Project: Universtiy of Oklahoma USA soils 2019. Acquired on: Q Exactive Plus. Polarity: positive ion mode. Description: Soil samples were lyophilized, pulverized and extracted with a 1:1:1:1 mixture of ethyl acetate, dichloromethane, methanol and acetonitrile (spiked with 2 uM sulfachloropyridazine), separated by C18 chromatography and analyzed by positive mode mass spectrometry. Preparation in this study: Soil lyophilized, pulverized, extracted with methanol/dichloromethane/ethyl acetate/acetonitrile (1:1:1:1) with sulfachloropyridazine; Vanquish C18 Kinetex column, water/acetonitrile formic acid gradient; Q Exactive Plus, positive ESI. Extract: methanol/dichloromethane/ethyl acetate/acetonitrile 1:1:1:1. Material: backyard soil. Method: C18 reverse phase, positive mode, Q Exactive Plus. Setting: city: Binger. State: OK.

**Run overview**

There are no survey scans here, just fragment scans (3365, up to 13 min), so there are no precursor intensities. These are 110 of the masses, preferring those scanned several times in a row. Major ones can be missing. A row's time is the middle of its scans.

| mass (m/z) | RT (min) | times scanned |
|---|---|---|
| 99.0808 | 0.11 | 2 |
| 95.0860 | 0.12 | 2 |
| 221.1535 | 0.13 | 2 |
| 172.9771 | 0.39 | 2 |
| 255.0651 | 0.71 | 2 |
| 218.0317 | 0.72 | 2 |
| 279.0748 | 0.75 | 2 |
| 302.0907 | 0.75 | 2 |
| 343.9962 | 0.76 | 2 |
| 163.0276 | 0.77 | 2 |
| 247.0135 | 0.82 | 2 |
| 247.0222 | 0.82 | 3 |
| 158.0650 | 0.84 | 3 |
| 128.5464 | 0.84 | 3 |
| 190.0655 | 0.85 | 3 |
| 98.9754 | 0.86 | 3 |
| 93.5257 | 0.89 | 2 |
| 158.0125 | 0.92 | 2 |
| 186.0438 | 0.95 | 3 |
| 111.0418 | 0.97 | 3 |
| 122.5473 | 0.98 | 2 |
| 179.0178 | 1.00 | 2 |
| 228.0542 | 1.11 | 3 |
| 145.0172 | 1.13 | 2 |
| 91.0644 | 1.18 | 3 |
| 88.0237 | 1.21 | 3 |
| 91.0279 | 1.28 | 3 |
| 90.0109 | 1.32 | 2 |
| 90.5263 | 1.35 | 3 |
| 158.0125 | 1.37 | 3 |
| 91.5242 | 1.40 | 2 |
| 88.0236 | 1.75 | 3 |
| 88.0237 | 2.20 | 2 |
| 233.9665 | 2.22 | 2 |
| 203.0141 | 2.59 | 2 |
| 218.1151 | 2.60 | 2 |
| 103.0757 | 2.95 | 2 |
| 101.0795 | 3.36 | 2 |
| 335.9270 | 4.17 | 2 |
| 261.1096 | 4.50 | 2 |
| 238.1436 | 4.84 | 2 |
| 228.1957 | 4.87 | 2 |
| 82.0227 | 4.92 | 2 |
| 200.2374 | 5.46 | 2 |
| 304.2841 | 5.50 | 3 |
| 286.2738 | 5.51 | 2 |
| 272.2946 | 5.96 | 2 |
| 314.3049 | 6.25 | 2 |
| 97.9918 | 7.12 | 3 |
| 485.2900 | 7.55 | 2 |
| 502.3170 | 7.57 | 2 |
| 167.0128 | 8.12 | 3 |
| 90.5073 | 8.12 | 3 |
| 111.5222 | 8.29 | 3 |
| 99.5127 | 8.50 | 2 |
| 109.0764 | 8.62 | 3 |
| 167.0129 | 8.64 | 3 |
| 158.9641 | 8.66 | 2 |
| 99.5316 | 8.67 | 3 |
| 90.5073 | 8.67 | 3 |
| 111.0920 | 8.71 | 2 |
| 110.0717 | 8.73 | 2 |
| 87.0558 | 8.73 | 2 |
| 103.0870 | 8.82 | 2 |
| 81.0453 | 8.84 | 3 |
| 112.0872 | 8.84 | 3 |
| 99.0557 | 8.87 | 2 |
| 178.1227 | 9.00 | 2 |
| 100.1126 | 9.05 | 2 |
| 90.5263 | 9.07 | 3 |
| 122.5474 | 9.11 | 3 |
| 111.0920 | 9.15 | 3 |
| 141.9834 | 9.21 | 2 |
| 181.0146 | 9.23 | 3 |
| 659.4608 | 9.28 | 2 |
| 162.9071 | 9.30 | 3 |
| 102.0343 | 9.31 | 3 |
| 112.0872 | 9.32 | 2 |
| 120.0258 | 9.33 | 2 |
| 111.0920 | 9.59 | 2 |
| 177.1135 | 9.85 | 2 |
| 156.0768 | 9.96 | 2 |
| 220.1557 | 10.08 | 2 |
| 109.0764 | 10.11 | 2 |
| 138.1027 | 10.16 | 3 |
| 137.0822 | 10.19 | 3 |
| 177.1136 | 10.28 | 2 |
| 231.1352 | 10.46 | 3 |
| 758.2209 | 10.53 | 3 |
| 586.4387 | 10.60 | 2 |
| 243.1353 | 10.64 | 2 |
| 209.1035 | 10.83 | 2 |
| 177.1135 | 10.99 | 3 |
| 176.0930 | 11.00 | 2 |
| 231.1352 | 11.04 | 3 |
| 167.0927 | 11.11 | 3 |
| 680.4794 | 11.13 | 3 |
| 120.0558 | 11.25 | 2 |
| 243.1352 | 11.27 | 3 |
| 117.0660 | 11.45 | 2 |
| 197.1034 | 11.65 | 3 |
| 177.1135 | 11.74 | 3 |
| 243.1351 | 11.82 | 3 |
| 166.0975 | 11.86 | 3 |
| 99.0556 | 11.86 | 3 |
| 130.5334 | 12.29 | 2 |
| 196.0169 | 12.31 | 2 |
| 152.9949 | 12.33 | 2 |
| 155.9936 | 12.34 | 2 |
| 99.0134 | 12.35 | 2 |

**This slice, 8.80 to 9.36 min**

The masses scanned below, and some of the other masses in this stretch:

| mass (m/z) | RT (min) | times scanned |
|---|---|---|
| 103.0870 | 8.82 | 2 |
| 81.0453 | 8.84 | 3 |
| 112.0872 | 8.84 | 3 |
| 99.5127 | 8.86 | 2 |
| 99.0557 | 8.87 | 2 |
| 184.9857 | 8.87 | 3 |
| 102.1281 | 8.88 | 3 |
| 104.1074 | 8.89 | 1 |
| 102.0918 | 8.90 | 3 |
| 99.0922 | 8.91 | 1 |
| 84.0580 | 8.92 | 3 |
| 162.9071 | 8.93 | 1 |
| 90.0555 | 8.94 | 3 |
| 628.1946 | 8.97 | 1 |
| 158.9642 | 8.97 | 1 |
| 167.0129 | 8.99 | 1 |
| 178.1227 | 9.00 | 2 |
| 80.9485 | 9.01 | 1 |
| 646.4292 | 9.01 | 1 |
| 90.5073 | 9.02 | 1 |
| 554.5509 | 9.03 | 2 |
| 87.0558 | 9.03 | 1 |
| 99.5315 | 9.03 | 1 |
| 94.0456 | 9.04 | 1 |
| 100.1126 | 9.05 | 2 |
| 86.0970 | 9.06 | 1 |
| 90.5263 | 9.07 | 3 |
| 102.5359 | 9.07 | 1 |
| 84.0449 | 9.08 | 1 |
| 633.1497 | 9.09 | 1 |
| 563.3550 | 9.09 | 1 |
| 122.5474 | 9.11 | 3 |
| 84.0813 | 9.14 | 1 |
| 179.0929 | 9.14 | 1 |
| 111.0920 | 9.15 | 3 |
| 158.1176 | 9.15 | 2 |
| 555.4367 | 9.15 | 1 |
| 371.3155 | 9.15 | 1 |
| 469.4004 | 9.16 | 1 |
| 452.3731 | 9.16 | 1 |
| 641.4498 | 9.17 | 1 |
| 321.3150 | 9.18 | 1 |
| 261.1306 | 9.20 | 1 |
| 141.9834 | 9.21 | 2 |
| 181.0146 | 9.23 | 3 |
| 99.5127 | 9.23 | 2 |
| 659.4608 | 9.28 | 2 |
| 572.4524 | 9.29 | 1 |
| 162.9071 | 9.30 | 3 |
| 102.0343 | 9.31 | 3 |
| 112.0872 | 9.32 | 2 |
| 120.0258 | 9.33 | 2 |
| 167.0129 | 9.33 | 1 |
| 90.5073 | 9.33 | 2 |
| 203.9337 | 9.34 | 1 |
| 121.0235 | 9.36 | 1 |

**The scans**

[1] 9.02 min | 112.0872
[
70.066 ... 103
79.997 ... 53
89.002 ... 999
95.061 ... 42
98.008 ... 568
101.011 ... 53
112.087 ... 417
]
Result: Ion C5H10N3+, likely [M+H]+ of C5H9N3; structure open. Some main peaks are unassigned, so the spectrum may be mixed.

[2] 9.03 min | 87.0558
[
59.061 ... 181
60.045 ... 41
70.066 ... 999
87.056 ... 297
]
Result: Ion formula probably C3H7N2O+. This spectrum alone may not be enough to confirm it.

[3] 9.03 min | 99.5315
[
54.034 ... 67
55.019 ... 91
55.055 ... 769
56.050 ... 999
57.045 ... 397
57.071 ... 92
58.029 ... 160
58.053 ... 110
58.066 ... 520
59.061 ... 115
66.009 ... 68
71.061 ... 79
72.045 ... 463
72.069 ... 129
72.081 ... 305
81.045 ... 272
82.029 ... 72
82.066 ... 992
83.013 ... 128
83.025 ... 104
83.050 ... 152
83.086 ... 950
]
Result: Not annotated.

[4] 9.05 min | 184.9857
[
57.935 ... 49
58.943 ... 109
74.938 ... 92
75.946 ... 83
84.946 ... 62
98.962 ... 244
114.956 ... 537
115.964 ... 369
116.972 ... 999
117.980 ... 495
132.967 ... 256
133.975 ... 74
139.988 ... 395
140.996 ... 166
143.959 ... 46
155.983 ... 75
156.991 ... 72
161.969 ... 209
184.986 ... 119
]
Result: Likely inorganic or metal-containing ion. Estimated probability 0.80.

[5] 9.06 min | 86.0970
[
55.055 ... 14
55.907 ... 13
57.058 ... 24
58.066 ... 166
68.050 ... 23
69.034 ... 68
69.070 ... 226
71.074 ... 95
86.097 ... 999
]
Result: Ion C5H12N+, likely [M+H]+ of C5H11N; structure open. Estimated probability 0.76.
Annotated peaks:
86.097 precursor
69.070 C5H9+ (loss of NH3)
58.066 C3H8N+ (loss of C2H4)
55.055 C4H7+ (loss of CH5N)

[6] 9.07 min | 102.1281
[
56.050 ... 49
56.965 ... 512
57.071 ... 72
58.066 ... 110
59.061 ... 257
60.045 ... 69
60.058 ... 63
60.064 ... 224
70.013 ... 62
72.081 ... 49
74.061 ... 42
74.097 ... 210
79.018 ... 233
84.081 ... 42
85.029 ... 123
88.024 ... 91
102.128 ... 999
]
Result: Ion formula probably C6H16N+.

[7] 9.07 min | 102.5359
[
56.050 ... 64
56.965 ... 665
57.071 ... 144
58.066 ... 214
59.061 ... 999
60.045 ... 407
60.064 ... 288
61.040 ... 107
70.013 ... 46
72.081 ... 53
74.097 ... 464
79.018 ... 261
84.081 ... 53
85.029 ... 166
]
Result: No confident match or formula.

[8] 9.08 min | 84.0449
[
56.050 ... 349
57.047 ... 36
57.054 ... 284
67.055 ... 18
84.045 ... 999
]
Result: Ion C4H6NO+, likely [M+H]+ of C4H5NO; structure open. This scan alone may not settle the call. Estimated probability 0.72.
Annotated peaks:
84.045 precursor
56.050 C3H6N+ (loss of CO)

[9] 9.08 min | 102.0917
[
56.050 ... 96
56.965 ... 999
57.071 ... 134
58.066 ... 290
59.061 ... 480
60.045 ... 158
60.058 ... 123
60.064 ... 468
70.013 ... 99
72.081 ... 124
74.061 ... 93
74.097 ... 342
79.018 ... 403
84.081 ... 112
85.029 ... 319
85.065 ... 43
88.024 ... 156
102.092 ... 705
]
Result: Ion formula C5H12NO+; adduct and structure open. This scan alone may not settle the call.

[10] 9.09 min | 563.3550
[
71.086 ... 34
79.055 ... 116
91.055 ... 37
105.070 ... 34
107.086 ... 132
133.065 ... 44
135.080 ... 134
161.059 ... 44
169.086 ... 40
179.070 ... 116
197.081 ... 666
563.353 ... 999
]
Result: Candidate ion formulas, none certain: C30H52NaO8+ 0.31; C27H51N2O10+ 0.16. Fragments with one fitting formula: 107.086 C8H11+, 105.070 C8H9+, 91.055 C7H7+, 79.055 C6H7+, 71.086 C5H11+.

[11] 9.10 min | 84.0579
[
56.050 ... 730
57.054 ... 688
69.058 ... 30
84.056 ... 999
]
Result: Ion C3H6N3+, likely [M+H]+ of C3H5N3; structure open.

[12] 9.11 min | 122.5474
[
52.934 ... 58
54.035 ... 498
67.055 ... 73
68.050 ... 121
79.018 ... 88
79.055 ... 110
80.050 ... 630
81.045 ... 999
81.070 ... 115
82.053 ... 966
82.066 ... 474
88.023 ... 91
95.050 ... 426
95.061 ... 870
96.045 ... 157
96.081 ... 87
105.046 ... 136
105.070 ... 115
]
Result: Unassigned.

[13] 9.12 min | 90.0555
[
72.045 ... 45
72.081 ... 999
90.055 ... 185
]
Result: Ion formula C3H8NO2+; adduct and structure open. Some main peaks are unassigned, so the spectrum may be mixed.

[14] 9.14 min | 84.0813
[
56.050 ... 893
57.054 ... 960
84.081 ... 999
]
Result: Ion C5H10N+, likely [M+H]+ of C5H9N; structure open.

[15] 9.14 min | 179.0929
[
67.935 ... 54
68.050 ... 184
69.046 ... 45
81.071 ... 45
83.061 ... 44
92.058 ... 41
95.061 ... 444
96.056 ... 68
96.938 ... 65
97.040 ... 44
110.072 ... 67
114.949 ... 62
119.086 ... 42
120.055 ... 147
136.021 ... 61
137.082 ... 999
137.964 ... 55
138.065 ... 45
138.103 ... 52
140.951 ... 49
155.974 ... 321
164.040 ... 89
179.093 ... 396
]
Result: Ion C8H11N4O+, likely [M+H]+ of C8H10N4O; structure open. This scan alone may not settle the call. Estimated probability 0.85.
Annotated peaks:
179.093 precursor
137.082 C6H9N4+ (loss of C2H2O)
120.055 C6H6N3+ (loss of C2H5NO)
110.072 C5H8N3+ (loss of C3H3NO)
97.040 C4H5N2O+ (loss of C4H6N2)
96.056 C4H6N3+ (loss of C4H5NO)
95.061 C5H7N2+ (loss of C3H4N2O)
83.061 C4H7N2+ (loss of C4H4N2O)
81.071 C6H9+ (loss of C2H2N4O)
69.046 C3H5N2+
68.050 C4H6N+

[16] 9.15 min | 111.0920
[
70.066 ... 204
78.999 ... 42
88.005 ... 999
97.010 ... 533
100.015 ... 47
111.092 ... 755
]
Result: Ion formula probably C6H11N2+. This spectrum alone may not be enough to confirm it. Some main peaks are unassigned, so the spectrum may be mixed.

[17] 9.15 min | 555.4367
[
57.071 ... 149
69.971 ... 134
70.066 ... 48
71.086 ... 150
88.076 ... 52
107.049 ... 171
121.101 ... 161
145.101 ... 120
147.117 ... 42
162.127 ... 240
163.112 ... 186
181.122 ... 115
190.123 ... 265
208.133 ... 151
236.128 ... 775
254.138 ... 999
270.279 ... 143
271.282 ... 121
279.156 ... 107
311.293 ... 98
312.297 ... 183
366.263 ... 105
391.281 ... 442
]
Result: Candidate ion formulas, none certain: C31H59N2O6+ 0.65. Under C31H59N2O6+: fragment formulas: 391.281 C19H39N2O6+, 279.156 C11H23N2O6+, 270.279 C17H36NO+, 254.138 C13H20NO4+, 236.128 C13H18NO3+, 208.133 C12H18NO2+, 190.123 C12H16NO+, 181.122 C11H17O2+, 163.112 C11H15O+, 162.127 C11H16N+, 147.117 C11H15+, 145.101 C11H13+, 121.101 C9H13+, 107.049 C7H7O+, 88.076 C4H10NO+, 71.086 C5H11+, 70.066 C4H8N+, 57.071 C4H9+.

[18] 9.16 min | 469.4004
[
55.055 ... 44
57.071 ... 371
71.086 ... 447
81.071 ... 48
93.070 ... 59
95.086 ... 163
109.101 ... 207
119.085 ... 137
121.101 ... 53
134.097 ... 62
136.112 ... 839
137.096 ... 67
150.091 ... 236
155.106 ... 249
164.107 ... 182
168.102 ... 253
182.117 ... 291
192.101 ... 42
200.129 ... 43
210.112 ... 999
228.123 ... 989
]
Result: Ion formula probably C27H53N2O4+. Another ion of the same compound would help confirm this. Estimated probability 0.72.
Annotated peaks:
228.123 C11H18NO4+
210.112 C11H16NO3+
200.129 C10H18NO3+
182.117 C10H16NO2+
168.102 C9H14NO2+
164.107 C10H14NO+
155.106 C9H15O2+
150.091 C9H12NO+
137.096 C9H13O+
136.112 C9H14N+
134.097 C9H12N+
121.101 C9H13+
119.085 C9H11+
109.101 C8H13+
95.086 C7H11+
93.070 C7H9+
81.071 C6H9+
71.086 C5H11+
57.071 C4H9+
55.055 C4H7+

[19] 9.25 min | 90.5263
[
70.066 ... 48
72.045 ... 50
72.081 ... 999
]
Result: No confident match or formula.

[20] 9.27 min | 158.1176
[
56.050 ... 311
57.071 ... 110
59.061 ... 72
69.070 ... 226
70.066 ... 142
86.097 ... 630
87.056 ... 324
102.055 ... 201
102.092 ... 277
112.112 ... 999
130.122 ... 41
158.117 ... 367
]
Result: Ion C8H16NO2+, likely [M+H]+ of C8H15NO2; structure open. Estimated probability 0.87.
Possible structures for C8H15NO2 [M+H]+ (probability):
2-(ethenylamino)-4-methylpentanoic acid, C=CNC(CC(C)C)C(=O)O, p=0.13
2-methyl-4-(2-methylpropyl)-1,3-oxazolidin-5-one, CC(C)CC1NC(C)OC1=O, p=0.04
something else, p=0.83
Annotated peaks:
158.117 precursor
130.122 C7H16NO+ (loss of CO)
112.112 C7H14N+ (loss of CH2O2)
102.092 C5H12NO+ (loss of C3H4O)
102.055 C4H8NO2+ (loss of C4H8)
86.097 C5H12N+ (loss of C3H4O2)
70.066 C4H8N+ (loss of C4H8O2)
69.070 C5H9+ (loss of C3H7NO2)
57.071 C4H9+
56.050 C3H6N+

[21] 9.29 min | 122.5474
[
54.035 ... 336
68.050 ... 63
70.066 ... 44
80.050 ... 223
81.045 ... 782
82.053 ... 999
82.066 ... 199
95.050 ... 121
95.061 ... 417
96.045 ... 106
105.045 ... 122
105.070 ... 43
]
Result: No annotation.

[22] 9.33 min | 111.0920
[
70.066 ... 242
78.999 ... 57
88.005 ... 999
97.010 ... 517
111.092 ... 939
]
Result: Ion formula probably C6H11N2+. Possibly formed in the source. Some main peaks are unassigned, so the spectrum may be mixed.

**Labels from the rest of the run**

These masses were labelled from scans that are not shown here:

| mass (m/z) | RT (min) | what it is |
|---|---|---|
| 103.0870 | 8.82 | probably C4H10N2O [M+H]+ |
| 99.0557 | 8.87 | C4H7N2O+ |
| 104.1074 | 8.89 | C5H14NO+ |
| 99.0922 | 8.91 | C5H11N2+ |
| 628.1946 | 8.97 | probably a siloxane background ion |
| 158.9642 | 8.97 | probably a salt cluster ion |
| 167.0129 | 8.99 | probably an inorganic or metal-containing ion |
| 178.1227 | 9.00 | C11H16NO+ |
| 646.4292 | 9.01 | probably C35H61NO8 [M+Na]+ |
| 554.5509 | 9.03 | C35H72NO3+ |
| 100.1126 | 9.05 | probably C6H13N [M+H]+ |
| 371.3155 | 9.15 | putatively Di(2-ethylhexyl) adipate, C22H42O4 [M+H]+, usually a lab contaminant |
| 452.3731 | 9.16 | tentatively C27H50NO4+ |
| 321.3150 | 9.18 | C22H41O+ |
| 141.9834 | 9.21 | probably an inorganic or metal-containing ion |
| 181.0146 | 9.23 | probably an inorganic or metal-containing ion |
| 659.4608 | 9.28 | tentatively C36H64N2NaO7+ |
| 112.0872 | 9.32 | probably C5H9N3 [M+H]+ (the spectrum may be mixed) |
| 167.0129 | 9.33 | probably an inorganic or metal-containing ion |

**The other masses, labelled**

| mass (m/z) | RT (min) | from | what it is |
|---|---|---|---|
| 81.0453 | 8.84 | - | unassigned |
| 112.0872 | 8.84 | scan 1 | probably C5H9N3 [M+H]+ (the spectrum may be mixed) |
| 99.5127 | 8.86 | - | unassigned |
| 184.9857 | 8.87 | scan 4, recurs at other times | probably an inorganic or metal-containing ion (perhaps background, or a peak's tail) |
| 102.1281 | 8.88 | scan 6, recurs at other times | tentatively C6H16N+ (perhaps background, or a peak's tail) |
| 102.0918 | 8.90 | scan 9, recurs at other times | probably C5H12NO+ (perhaps background, or a peak's tail) |
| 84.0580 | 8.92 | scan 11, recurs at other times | probably C3H5N3 [M+H]+ (perhaps background, or a peak's tail) |
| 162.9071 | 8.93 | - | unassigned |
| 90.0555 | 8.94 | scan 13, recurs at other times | probably C3H8NO2+ (the spectrum may be mixed) (perhaps background, or a peak's tail) |
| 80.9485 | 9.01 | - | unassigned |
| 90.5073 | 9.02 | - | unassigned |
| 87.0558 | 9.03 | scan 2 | tentatively C3H7N2O+ |
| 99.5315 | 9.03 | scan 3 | unassigned |
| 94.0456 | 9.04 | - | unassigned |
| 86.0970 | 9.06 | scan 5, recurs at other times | probably C5H11N [M+H]+ (perhaps background, or a peak's tail) |
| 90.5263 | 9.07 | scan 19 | unassigned |
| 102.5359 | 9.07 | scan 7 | unassigned |
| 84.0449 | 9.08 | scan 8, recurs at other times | probably C4H5NO [M+H]+ (perhaps background, or a peak's tail) |
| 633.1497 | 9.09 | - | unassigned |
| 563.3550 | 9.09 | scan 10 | unassigned |
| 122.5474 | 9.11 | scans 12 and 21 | unassigned |
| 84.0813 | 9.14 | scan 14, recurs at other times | probably C5H9N [M+H]+ (perhaps background, or a peak's tail) |
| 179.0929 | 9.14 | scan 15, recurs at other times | probably C8H10N4O [M+H]+ (perhaps background, or a peak's tail) |
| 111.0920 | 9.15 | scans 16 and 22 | tentatively C6H11N2+ (the spectrum may be mixed) |
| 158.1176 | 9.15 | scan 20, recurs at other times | probably C8H15NO2 [M+H]+ (perhaps background, or a peak's tail) |
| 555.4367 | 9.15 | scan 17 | unassigned |
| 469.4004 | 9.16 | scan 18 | tentatively C27H53N2O4+ |
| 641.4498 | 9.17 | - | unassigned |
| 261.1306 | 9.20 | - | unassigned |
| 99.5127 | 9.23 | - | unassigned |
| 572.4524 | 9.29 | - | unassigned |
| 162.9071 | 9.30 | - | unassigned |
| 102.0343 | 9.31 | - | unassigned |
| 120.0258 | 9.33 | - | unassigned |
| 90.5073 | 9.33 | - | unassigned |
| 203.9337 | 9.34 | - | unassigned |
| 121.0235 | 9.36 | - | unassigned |